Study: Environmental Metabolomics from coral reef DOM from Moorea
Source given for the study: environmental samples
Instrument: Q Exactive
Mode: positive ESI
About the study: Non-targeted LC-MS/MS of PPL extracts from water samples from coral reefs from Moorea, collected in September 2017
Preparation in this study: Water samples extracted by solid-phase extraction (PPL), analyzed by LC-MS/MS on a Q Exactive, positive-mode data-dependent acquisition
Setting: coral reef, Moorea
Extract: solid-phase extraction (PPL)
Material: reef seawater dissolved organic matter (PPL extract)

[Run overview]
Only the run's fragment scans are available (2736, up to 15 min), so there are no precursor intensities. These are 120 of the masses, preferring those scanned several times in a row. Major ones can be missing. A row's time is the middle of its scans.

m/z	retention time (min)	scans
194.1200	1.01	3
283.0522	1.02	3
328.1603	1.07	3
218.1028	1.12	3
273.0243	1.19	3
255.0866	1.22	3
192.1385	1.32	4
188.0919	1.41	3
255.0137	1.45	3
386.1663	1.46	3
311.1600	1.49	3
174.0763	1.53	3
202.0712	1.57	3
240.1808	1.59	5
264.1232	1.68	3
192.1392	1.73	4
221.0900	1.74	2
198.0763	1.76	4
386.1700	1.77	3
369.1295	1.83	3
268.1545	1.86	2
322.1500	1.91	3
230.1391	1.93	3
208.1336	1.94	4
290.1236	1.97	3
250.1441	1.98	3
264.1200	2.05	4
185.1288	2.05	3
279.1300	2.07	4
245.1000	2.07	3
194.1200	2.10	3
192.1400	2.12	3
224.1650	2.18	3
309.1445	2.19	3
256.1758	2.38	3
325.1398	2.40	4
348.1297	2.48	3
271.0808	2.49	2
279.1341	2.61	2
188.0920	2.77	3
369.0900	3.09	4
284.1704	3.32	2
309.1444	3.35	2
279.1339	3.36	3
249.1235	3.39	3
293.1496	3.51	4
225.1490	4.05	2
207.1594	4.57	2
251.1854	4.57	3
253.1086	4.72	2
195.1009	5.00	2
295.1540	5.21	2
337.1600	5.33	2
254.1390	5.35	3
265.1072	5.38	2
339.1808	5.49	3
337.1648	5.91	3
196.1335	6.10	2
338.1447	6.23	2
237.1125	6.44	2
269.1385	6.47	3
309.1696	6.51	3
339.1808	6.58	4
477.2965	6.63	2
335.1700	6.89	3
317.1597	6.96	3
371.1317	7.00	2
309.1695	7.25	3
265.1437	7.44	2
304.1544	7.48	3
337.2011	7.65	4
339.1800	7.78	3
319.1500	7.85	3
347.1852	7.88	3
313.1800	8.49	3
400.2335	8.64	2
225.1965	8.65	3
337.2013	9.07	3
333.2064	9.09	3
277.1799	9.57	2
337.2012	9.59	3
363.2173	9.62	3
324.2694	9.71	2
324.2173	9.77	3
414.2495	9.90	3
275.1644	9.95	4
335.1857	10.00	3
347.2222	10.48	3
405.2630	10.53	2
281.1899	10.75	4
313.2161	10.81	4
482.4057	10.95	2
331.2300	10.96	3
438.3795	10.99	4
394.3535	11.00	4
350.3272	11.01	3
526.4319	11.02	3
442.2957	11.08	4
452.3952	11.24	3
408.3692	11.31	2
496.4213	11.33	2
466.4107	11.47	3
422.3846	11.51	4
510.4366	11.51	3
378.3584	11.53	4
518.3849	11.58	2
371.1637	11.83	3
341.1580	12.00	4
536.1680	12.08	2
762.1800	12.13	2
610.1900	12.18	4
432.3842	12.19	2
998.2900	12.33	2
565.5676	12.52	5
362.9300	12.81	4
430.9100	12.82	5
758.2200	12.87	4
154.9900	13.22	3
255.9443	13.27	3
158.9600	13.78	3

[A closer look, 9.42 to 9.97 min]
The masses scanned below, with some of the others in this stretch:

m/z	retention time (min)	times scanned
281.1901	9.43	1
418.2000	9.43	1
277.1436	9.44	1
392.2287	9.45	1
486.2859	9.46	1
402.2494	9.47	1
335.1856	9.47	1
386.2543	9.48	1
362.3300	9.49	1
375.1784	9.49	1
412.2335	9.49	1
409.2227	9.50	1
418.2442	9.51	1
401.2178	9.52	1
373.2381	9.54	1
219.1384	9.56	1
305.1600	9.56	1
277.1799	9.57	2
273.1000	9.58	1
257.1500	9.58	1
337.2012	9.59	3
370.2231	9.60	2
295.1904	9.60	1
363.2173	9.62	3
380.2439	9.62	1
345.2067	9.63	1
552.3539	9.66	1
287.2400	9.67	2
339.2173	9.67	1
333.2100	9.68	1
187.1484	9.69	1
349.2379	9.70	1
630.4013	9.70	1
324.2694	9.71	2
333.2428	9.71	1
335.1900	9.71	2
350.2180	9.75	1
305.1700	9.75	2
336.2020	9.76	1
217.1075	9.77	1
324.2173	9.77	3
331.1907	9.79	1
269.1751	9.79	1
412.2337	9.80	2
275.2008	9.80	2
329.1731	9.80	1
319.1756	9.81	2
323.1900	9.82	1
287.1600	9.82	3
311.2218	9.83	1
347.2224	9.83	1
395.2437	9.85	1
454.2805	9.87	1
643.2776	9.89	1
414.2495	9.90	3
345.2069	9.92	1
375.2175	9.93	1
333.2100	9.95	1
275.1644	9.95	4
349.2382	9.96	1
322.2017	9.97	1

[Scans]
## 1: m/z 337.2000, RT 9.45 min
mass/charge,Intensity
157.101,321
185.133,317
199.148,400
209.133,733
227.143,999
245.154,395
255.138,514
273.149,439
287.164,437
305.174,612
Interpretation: Ion C19H29O5+, likely [M+H]+ of C19H28O5; structure open.
Assigned peaks:
m/z 305.174 C18H25O4+ loss of CH4O
m/z 287.164 C18H23O3+
m/z 273.149 C17H21O3+
m/z 255.138 C17H19O2+
m/z 245.154 C16H21O2+ loss of C3H8O3
m/z 227.143 C16H19O+
m/z 209.133 C16H17+
m/z 199.148 C15H19+
m/z 185.133 C14H17+
m/z 157.101 C12H13+

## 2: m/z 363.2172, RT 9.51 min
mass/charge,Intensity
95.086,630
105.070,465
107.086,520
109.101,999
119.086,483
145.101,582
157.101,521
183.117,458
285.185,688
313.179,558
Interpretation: Ion C21H31O5+, likely [M+H]+ of C21H30O5; structure open.
Assigned peaks:
m/z 313.179 C20H25O3+
m/z 285.185 C19H25O2+ loss of C2H6O3
m/z 183.117 C14H15+
m/z 157.101 C12H13+
m/z 119.086 C9H11+
m/z 109.101 C8H13+
m/z 107.086 C8H11+
m/z 105.070 C8H9+
m/z 95.086 C7H11+

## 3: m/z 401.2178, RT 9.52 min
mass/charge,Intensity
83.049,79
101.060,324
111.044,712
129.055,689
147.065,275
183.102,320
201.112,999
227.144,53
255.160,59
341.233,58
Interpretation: The ion is C20H33O8+.
Assigned peaks:
m/z 255.160 C14H23O4+
m/z 201.112 C10H17O4+
m/z 183.102 C10H15O3+
m/z 147.065 C6H11O4+
m/z 129.055 C6H9O3+
m/z 111.044 C6H7O2+
m/z 101.060 C5H9O2+
m/z 83.049 C5H7O+

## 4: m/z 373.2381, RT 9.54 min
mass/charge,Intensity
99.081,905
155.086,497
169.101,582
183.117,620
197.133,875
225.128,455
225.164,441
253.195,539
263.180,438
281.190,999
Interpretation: The ion is C23H33O4+.
Assigned peaks:
m/z 281.190 C20H25O+ loss of C3H8O3
m/z 263.180 C20H23+
m/z 253.195 C19H25+
m/z 225.164 C17H21+
m/z 225.128 C16H17O+
m/z 197.133 C15H17+
m/z 183.117 C14H15+
m/z 169.101 C13H13+
m/z 155.086 C12H11+
m/z 99.081 C6H11O+

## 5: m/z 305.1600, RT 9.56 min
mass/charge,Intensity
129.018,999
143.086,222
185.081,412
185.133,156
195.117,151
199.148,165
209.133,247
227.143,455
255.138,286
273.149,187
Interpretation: Ion C14H25O7+, likely [M+H]+ of C14H24O7; structure open.
Assigned peaks:
m/z 185.081 C9H13O4+
m/z 143.086 C11H11+
m/z 129.018 C5H5O4+

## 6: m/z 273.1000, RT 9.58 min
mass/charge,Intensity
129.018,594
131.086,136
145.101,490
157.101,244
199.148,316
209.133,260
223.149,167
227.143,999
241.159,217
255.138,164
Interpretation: By mass alone: 157.101 C12H13+.

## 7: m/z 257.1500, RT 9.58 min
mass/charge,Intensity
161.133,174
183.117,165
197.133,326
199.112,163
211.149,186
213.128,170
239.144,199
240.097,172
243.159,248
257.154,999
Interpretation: By mass alone: 161.133 C12H17+.

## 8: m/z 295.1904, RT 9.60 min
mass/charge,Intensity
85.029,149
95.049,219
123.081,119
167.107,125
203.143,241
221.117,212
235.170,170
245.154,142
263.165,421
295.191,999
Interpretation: The ion is C17H27O4+.
Assigned peaks:
m/z 295.191 C17H27O4+ (precursor)
m/z 263.165 C16H23O3+ loss of CH4O
m/z 245.154 C16H21O2+
m/z 235.170 C15H23O2+ loss of C2H4O2
m/z 221.117 C13H17O3+ loss of C4H10O
m/z 203.143 C14H19O+ loss of C3H8O3
m/z 167.107 C10H15O2+
m/z 123.081 C8H11O+
m/z 95.049 C6H7O+
m/z 85.029 C4H5O2+

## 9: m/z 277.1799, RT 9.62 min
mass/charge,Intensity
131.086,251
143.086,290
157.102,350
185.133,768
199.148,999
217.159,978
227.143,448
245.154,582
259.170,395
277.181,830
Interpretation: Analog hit: 12,15-dihydroxy-7-methyl-8-oxabicyclo[11.3.0]hexadeca-2,10-dien-9-one | CC1CCCC=CC2CC(O)CC2C(O)C=CC(=O)O1 | [M+H-H2O]+ | delta +14.0157 | +CH2. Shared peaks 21, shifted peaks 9. That gives C17H25O3+. The formula is firmer than the structure.
Assigned peaks:
m/z 277.181 C17H25O3+ (precursor)
m/z 259.170 C17H23O2+ loss of H2O
m/z 245.154 C16H21O2+ loss of CH4O
m/z 227.143 C16H19O+
m/z 217.159 C15H21O+ loss of C2H4O2
m/z 199.148 C15H19+ loss of C2H6O3
m/z 185.133 C14H17+ loss of C3H8O3
m/z 157.102 C12H13+
m/z 143.086 C11H11+

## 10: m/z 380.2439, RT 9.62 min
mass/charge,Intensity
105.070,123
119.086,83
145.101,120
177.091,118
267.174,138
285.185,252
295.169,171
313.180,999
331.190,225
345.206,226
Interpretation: Comes out with scan 2, and together they fit one molecule, C21H30O5, as [M+H]+ there and [M+NH4]+ here. The ion is then C21H34NO5+.
Assigned peaks:
m/z 345.206 C21H29O4+ loss of H2O + NH3
m/z 331.190 C20H27O4+
m/z 313.180 C20H25O3+
m/z 295.169 C20H23O2+
m/z 285.185 C19H25O2+
m/z 267.174 C19H23O+
m/z 177.091 C11H13O2+
m/z 119.086 C9H11+
m/z 105.070 C8H9+

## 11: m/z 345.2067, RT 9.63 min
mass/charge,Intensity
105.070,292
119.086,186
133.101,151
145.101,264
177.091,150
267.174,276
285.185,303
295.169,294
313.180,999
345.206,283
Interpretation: Appears at about the same time as scan 2, and together they fit one molecule, C21H30O5, as [M+H]+ there and [M+H-H2O]+ here. The ion is then C21H29O4+.
Assigned peaks:
m/z 345.206 C21H29O4+ (precursor)
m/z 313.180 C20H25O3+ loss of CH4O
m/z 295.169 C20H23O2+
m/z 285.185 C19H25O2+ loss of C2H4O2
m/z 267.174 C19H23O+ loss of C2H6O3
m/z 177.091 C11H13O2+
m/z 133.101 C10H13+
m/z 119.086 C9H11+
m/z 105.070 C8H9+

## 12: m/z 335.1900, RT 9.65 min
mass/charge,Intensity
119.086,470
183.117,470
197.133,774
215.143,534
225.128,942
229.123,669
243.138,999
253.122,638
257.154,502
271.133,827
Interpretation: Likely calcium adduct ion: CaC18H31O3+.

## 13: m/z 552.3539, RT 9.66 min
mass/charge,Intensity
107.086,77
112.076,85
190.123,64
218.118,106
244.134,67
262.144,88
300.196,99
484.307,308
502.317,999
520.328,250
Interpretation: Best ion formula, uncertain: C30H50NO8+.
Assigned peaks:
m/z 520.328 C29H46NO7+ loss of CH4O
m/z 502.317 C29H44NO6+
m/z 484.307 C29H42NO5+
m/z 300.196 C19H26NO2+
m/z 262.144 C15H20NO3+
m/z 244.134 C15H18NO2+
m/z 218.118 C13H16NO2+
m/z 190.123 C12H16NO+
m/z 112.076 C6H10NO+
m/z 107.086 C8H11+

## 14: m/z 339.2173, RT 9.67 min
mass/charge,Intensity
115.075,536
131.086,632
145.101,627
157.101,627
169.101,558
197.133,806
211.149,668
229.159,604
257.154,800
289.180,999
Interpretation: Ion C19H31O5+, likely [M+H]+ of C19H30O5; structure open.
Assigned peaks:
m/z 289.180 C18H25O3+
m/z 257.154 C17H21O2+
m/z 229.159 C16H21O+
m/z 211.149 C16H19+
m/z 169.101 C13H13+
m/z 157.101 C12H13+
m/z 115.075 C6H11O2+

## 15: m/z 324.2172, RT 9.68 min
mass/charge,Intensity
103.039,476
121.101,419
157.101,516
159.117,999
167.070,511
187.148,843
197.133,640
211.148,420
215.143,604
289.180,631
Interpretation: The ion is C18H30NO4+.
Assigned peaks:
m/z 289.180 C18H25O3+ loss of H2O + NH3
m/z 215.143 C15H19O+
m/z 211.148 C16H19+
m/z 197.133 C15H17+
m/z 187.148 C14H19+
m/z 167.070 C9H11O3+
m/z 159.117 C12H15+
m/z 157.101 C12H13+
m/z 121.101 C9H13+
m/z 103.039 C4H7O3+

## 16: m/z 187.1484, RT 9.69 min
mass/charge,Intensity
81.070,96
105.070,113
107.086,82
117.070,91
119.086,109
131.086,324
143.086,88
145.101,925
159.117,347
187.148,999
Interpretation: The ion is C14H19+.
Assigned peaks:
m/z 187.148 C14H19+ (precursor)
m/z 159.117 C12H15+ loss of C2H4
m/z 143.086 C11H11+ loss of C3H8
m/z 119.086 C9H11+ loss of C5H8
m/z 117.070 C9H9+ loss of C5H10
m/z 107.086 C8H11+ loss of C6H8
m/z 105.070 C8H9+ loss of C6H10
m/z 81.070 C6H9+

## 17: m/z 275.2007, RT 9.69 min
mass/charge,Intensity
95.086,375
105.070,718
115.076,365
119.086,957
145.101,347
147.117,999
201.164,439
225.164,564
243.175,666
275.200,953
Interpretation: The ion is C18H27O2+.
Assigned peaks:
m/z 275.200 C18H27O2+ (precursor)
m/z 243.175 C17H23O+ loss of CH4O
m/z 225.164 C17H21+
m/z 201.164 C15H21+ loss of C3H6O2
m/z 147.117 C11H15+
m/z 119.086 C9H11+
m/z 115.076 C6H11O2+
m/z 105.070 C8H9+
m/z 95.086 C7H11+

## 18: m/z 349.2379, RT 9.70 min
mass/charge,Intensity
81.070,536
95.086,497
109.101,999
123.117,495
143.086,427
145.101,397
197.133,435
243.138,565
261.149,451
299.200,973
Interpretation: The ion is C21H33O4+.
Assigned peaks:
m/z 299.200 C20H27O2+
m/z 261.149 C16H21O3+ loss of C5H12O
m/z 143.086 C11H11+
m/z 123.117 C9H15+
m/z 109.101 C8H13+
m/z 95.086 C7H11+
m/z 81.070 C6H9+

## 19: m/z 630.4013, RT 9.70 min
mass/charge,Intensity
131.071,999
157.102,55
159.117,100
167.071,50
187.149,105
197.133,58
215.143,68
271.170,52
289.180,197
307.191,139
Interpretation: Best ion formula, uncertain: C36H56NO8+.
Assigned peaks:
m/z 307.191 C18H27O4+
m/z 289.180 C18H25O3+
m/z 271.170 C18H23O2+
m/z 215.143 C15H19O+
m/z 197.133 C15H17+
m/z 187.149 C14H19+
m/z 167.071 C9H11O3+
m/z 159.117 C12H15+
m/z 157.102 C12H13+
m/z 131.071 C6H11O3+

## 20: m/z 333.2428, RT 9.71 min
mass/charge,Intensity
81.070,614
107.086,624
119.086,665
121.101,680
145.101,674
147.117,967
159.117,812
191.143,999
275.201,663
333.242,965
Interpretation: The ion is C21H33O3+.
Assigned peaks:
m/z 333.242 C21H33O3+ (precursor)
m/z 275.201 C18H27O2+ loss of C3H6O
m/z 191.143 C13H19O+
m/z 159.117 C12H15+
m/z 147.117 C11H15+
m/z 121.101 C9H13+
m/z 119.086 C9H11+
m/z 107.086 C8H11+
m/z 81.070 C6H9+

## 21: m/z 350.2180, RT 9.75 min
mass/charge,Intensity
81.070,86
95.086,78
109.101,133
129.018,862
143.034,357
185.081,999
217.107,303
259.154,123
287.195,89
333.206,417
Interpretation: Precursor loses C3H9NO2 to 259.154. By mass alone: 143.034 C6H7O4+, 129.018 C5H5O4+, 109.101 C8H13+, 95.086 C7H11+, 81.070 C6H9+.

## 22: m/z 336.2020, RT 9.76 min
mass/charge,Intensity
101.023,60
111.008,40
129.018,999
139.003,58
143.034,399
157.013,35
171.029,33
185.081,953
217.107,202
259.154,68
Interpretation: Ion C15H30NO7+, likely [M+NH4]+ of C15H26O7; structure open. Likely class: Carboxylic acids and derivatives.
Chance of each structure for C15H26O7 [M+NH4]+:
CCCCOC(=O)CC(O)(CC(=O)OCCCC)C(=O)OC (in silico), p=0.08
CCCCOC(=O)CC(O)(CC(=O)OC)C(=O)OCCCC (in silico), p=0.04
something else, p=0.88
Assigned peaks:
m/z 259.154 C13H23O5+ loss of C2H7NO2
m/z 217.107 C10H17O5+
m/z 143.034 C6H7O4+
m/z 129.018 C5H5O4+
m/z 111.008 C5H3O3+
m/z 101.023 C4H5O3+

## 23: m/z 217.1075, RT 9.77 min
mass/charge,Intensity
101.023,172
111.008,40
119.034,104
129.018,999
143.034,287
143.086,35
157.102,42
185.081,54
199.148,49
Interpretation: Ion C10H17O5+, likely [M+H]+ of C10H16O5; structure open.
Assigned peaks:
m/z 185.081 C9H13O4+ loss of CH4O
m/z 143.034 C6H7O4+ loss of C4H10O
m/z 129.018 C5H5O4+ loss of C5H12O
m/z 119.034 C4H7O4+ loss of C6H10O
m/z 111.008 C5H3O3+
m/z 101.023 C4H5O3+

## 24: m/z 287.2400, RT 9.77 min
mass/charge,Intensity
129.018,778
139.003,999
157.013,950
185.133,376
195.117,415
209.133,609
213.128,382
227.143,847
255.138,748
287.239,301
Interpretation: Not annotated.

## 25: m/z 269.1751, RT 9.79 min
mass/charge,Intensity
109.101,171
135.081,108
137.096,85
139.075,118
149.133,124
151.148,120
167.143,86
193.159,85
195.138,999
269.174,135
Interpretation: Ion C15H25O4+, likely [M+H]+ of C15H24O4; structure open.
Assigned peaks:
m/z 269.174 C15H25O4+ (precursor)
m/z 195.138 C12H19O2+ loss of C3H6O2
m/z 193.159 C13H21O+ loss of C2H4O3
m/z 167.143 C11H19O+
m/z 151.148 C11H19+
m/z 149.133 C11H17+
m/z 139.075 C8H11O2+
m/z 137.096 C9H13O+
m/z 135.081 C9H11O+
m/z 109.101 C8H13+

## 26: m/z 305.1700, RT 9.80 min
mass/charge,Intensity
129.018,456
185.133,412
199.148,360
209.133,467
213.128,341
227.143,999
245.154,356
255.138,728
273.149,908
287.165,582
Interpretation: By mass alone: 129.018 C5H5O4+.

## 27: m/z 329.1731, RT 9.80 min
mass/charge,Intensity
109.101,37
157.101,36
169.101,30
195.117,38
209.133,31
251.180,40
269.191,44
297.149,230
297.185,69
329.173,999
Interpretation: Best ion formula, uncertain: C18H26NaO4+.

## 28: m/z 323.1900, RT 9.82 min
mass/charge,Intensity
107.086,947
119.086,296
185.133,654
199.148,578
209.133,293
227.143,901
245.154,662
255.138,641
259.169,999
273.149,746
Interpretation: By mass alone: 119.086 C9H11+, 107.086 C8H11+.

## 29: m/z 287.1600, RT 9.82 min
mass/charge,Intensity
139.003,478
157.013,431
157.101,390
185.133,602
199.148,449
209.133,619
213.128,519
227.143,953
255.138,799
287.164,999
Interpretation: By mass alone: 157.013 C6H5O5+.

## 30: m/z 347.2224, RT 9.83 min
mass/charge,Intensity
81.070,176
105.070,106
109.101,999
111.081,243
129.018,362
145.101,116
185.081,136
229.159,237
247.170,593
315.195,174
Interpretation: Ion C21H31O4+, likely [M+H]+ of C21H30O4; structure open.
Assigned peaks:
m/z 315.195 C20H27O3+ loss of CH4O
m/z 247.170 C16H23O2+
m/z 229.159 C16H21O+
m/z 185.081 C9H13O4+
m/z 129.018 C5H5O4+
m/z 111.081 C7H11O+
m/z 109.101 C8H13+
m/z 105.070 C8H9+
m/z 81.070 C6H9+

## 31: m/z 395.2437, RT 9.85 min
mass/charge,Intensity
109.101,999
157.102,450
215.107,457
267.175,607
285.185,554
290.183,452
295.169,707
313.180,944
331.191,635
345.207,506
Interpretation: Ranked ion formulas (unconfirmed): C22H35O6+ 0.81. Under C22H35O6+: assigned ions: 345.207 C21H29O4+, 331.191 C20H27O4+, 313.180 C20H25O3+, 295.169 C20H23O2+, 285.185 C19H25O2+, 267.175 C19H23O+, 215.107 C14H15O2+, 157.102 C12H13+, 109.101 C8H13+.

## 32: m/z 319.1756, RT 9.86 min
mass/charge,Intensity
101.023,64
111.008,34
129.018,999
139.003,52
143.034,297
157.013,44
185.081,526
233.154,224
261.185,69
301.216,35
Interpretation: Appears at about the same time as scan 22, and the two masses fit one molecule, C15H26O7, as [M+NH4]+ there and [M+H]+ here. The ion is then C15H27O7+.
Chance of each structure for C15H26O7 [M+H]+:
CCCCOC(=O)CC(O)(CC(=O)OCCCC)C(=O)OC (in silico), p=0.12
CCCCOC(=O)CC(O)(CC(=O)OC)C(=O)OCCCC (in silico), p=0.07
CCCCOC(CC(=O)OC)(CC(=O)OCCC)C(=O)OC, p=0.03
something else, p=0.78
Assigned peaks:
m/z 185.081 C9H13O4+
m/z 157.013 C6H5O5+
m/z 143.034 C6H7O4+
m/z 129.018 C5H5O4+
m/z 101.023 C4H5O3+

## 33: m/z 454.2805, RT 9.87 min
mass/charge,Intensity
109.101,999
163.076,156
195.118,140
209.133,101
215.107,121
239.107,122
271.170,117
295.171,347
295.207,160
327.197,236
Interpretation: Ion C24H40NO7+, likely [M+NH4]+ of C24H36O7; structure open.
Assigned peaks:
m/z 327.197 C21H27O3+
m/z 295.207 C21H27O+
m/z 239.107 C16H15O2+
m/z 215.107 C14H15O2+
m/z 209.133 C16H17+
m/z 195.118 C15H15+
m/z 163.076 C10H11O2+
m/z 109.101 C8H13+

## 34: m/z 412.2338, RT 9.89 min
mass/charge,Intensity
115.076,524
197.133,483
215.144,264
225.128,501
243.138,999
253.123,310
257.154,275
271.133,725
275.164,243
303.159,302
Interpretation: Ion C21H34NO7+, likely [M+NH4]+ of C21H30O7; structure open.
Assigned peaks:
m/z 303.159 C18H23O4+
m/z 275.164 C17H23O3+
m/z 225.128 C16H17O+
m/z 215.144 C15H19O+
m/z 197.133 C15H17+
m/z 115.076 C6H11O2+

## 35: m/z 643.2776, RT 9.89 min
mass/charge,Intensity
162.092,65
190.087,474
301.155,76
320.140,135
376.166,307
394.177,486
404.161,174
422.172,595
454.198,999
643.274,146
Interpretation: Ion C35H39N4O8+, likely [M+H]+ of C35H38N4O8; structure open. Likely class: Tetrapyrroles and derivatives.
Assigned peaks:
m/z 643.274 C35H39N4O8+ (precursor)
m/z 454.198 C24H28N3O6+
m/z 422.172 C23H24N3O5+
m/z 404.161 C23H22N3O4+
m/z 394.177 C22H24N3O4+
m/z 376.166 C22H22N3O3+
m/z 320.140 C19H18N3O2+
m/z 301.155 C17H21N2O3+
m/z 190.087 C11H12NO2+
m/z 162.092 C10H12NO+

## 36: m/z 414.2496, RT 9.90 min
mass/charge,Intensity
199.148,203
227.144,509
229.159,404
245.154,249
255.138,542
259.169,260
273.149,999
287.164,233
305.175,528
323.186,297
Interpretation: Ion C21H36NO7+, likely [M+NH4]+ of C21H32O7; structure open. Some main peaks are unassigned, so the spectrum may be mixed.

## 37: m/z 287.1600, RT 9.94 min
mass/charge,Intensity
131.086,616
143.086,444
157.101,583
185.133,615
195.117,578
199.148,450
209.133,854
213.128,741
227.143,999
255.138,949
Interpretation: Unknown.

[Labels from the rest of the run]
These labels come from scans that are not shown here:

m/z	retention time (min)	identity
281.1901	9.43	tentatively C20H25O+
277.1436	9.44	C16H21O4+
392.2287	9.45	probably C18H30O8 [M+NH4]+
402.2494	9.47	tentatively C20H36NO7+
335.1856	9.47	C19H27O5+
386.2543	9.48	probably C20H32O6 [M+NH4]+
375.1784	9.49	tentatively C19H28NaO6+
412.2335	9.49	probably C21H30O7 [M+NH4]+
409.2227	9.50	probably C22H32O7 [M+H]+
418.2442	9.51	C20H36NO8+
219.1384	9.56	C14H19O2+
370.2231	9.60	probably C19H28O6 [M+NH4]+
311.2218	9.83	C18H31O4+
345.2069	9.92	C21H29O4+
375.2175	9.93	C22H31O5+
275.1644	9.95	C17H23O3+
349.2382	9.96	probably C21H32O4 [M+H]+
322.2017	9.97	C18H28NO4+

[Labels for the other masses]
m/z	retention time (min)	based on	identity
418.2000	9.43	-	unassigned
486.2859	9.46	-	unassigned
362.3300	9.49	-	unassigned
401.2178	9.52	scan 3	C20H33O8+
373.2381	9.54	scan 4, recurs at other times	C23H33O4+ (perhaps background, or a peak's tail)
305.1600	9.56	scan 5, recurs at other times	probably C14H24O7 [M+H]+ (perhaps background, or a peak's tail)
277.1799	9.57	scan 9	C17H25O3+
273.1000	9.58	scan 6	unassigned
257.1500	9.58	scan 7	unassigned
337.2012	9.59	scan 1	probably C19H28O5 [M+H]+
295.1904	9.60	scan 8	C17H27O4+
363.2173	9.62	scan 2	probably C21H30O5 [M+H]+
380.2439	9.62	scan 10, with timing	probably [M+NH4]+ of the molecule that gives 363.2173 (C21H30O5)
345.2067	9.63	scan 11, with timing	probably [M+H-H2O]+ of the molecule that gives 363.2173 (C21H30O5)
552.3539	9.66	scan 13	tentatively C30H50NO8+
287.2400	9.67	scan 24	unassigned
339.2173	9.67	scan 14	probably C19H30O5 [M+H]+
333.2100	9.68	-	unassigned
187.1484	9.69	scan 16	C14H19+
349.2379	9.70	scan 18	C21H33O4+
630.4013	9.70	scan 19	tentatively C36H56NO8+
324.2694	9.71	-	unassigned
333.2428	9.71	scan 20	C21H33O3+
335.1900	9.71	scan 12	probably a calcium adduct ion
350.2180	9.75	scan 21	unassigned
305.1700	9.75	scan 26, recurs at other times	unassigned (perhaps background, or a peak's tail)
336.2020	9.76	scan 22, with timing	probably [M+NH4]+ of the molecule that gives 319.1756 (C15H26O7)
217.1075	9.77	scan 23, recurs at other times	probably C10H16O5 [M+H]+ (perhaps background, or a peak's tail)
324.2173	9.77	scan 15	C18H30NO4+
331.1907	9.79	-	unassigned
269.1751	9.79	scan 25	probably C15H24O4 [M+H]+
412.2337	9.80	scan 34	probably C21H30O7 [M+NH4]+
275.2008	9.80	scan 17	C18H27O2+
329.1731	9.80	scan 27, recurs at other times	tentatively C18H26NaO4+ (perhaps background, or a peak's tail)
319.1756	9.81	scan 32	probably C15H26O7 [M+H]+
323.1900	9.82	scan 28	unassigned
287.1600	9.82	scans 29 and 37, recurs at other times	unassigned (perhaps background, or a peak's tail)
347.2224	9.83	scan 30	probably C21H30O4 [M+H]+
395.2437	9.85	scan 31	unassigned
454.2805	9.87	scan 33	probably C24H36O7 [M+NH4]+
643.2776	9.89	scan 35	probably C35H38N4O8 [M+H]+
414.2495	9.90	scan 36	probably C21H32O7 [M+NH4]+ (the spectrum may be mixed)
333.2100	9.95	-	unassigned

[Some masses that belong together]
- At 9.62 min, 3 masses probably come from one molecule, C21H30O5: 363.2173 [M+H]+, 380.2439 [M+NH4]+ and 345.2067 [M+H-H2O]+.
- At 9.81 min, 2 masses probably come from one molecule, C15H26O7: 319.1756 [M+H]+ and 336.2020 [M+NH4]+.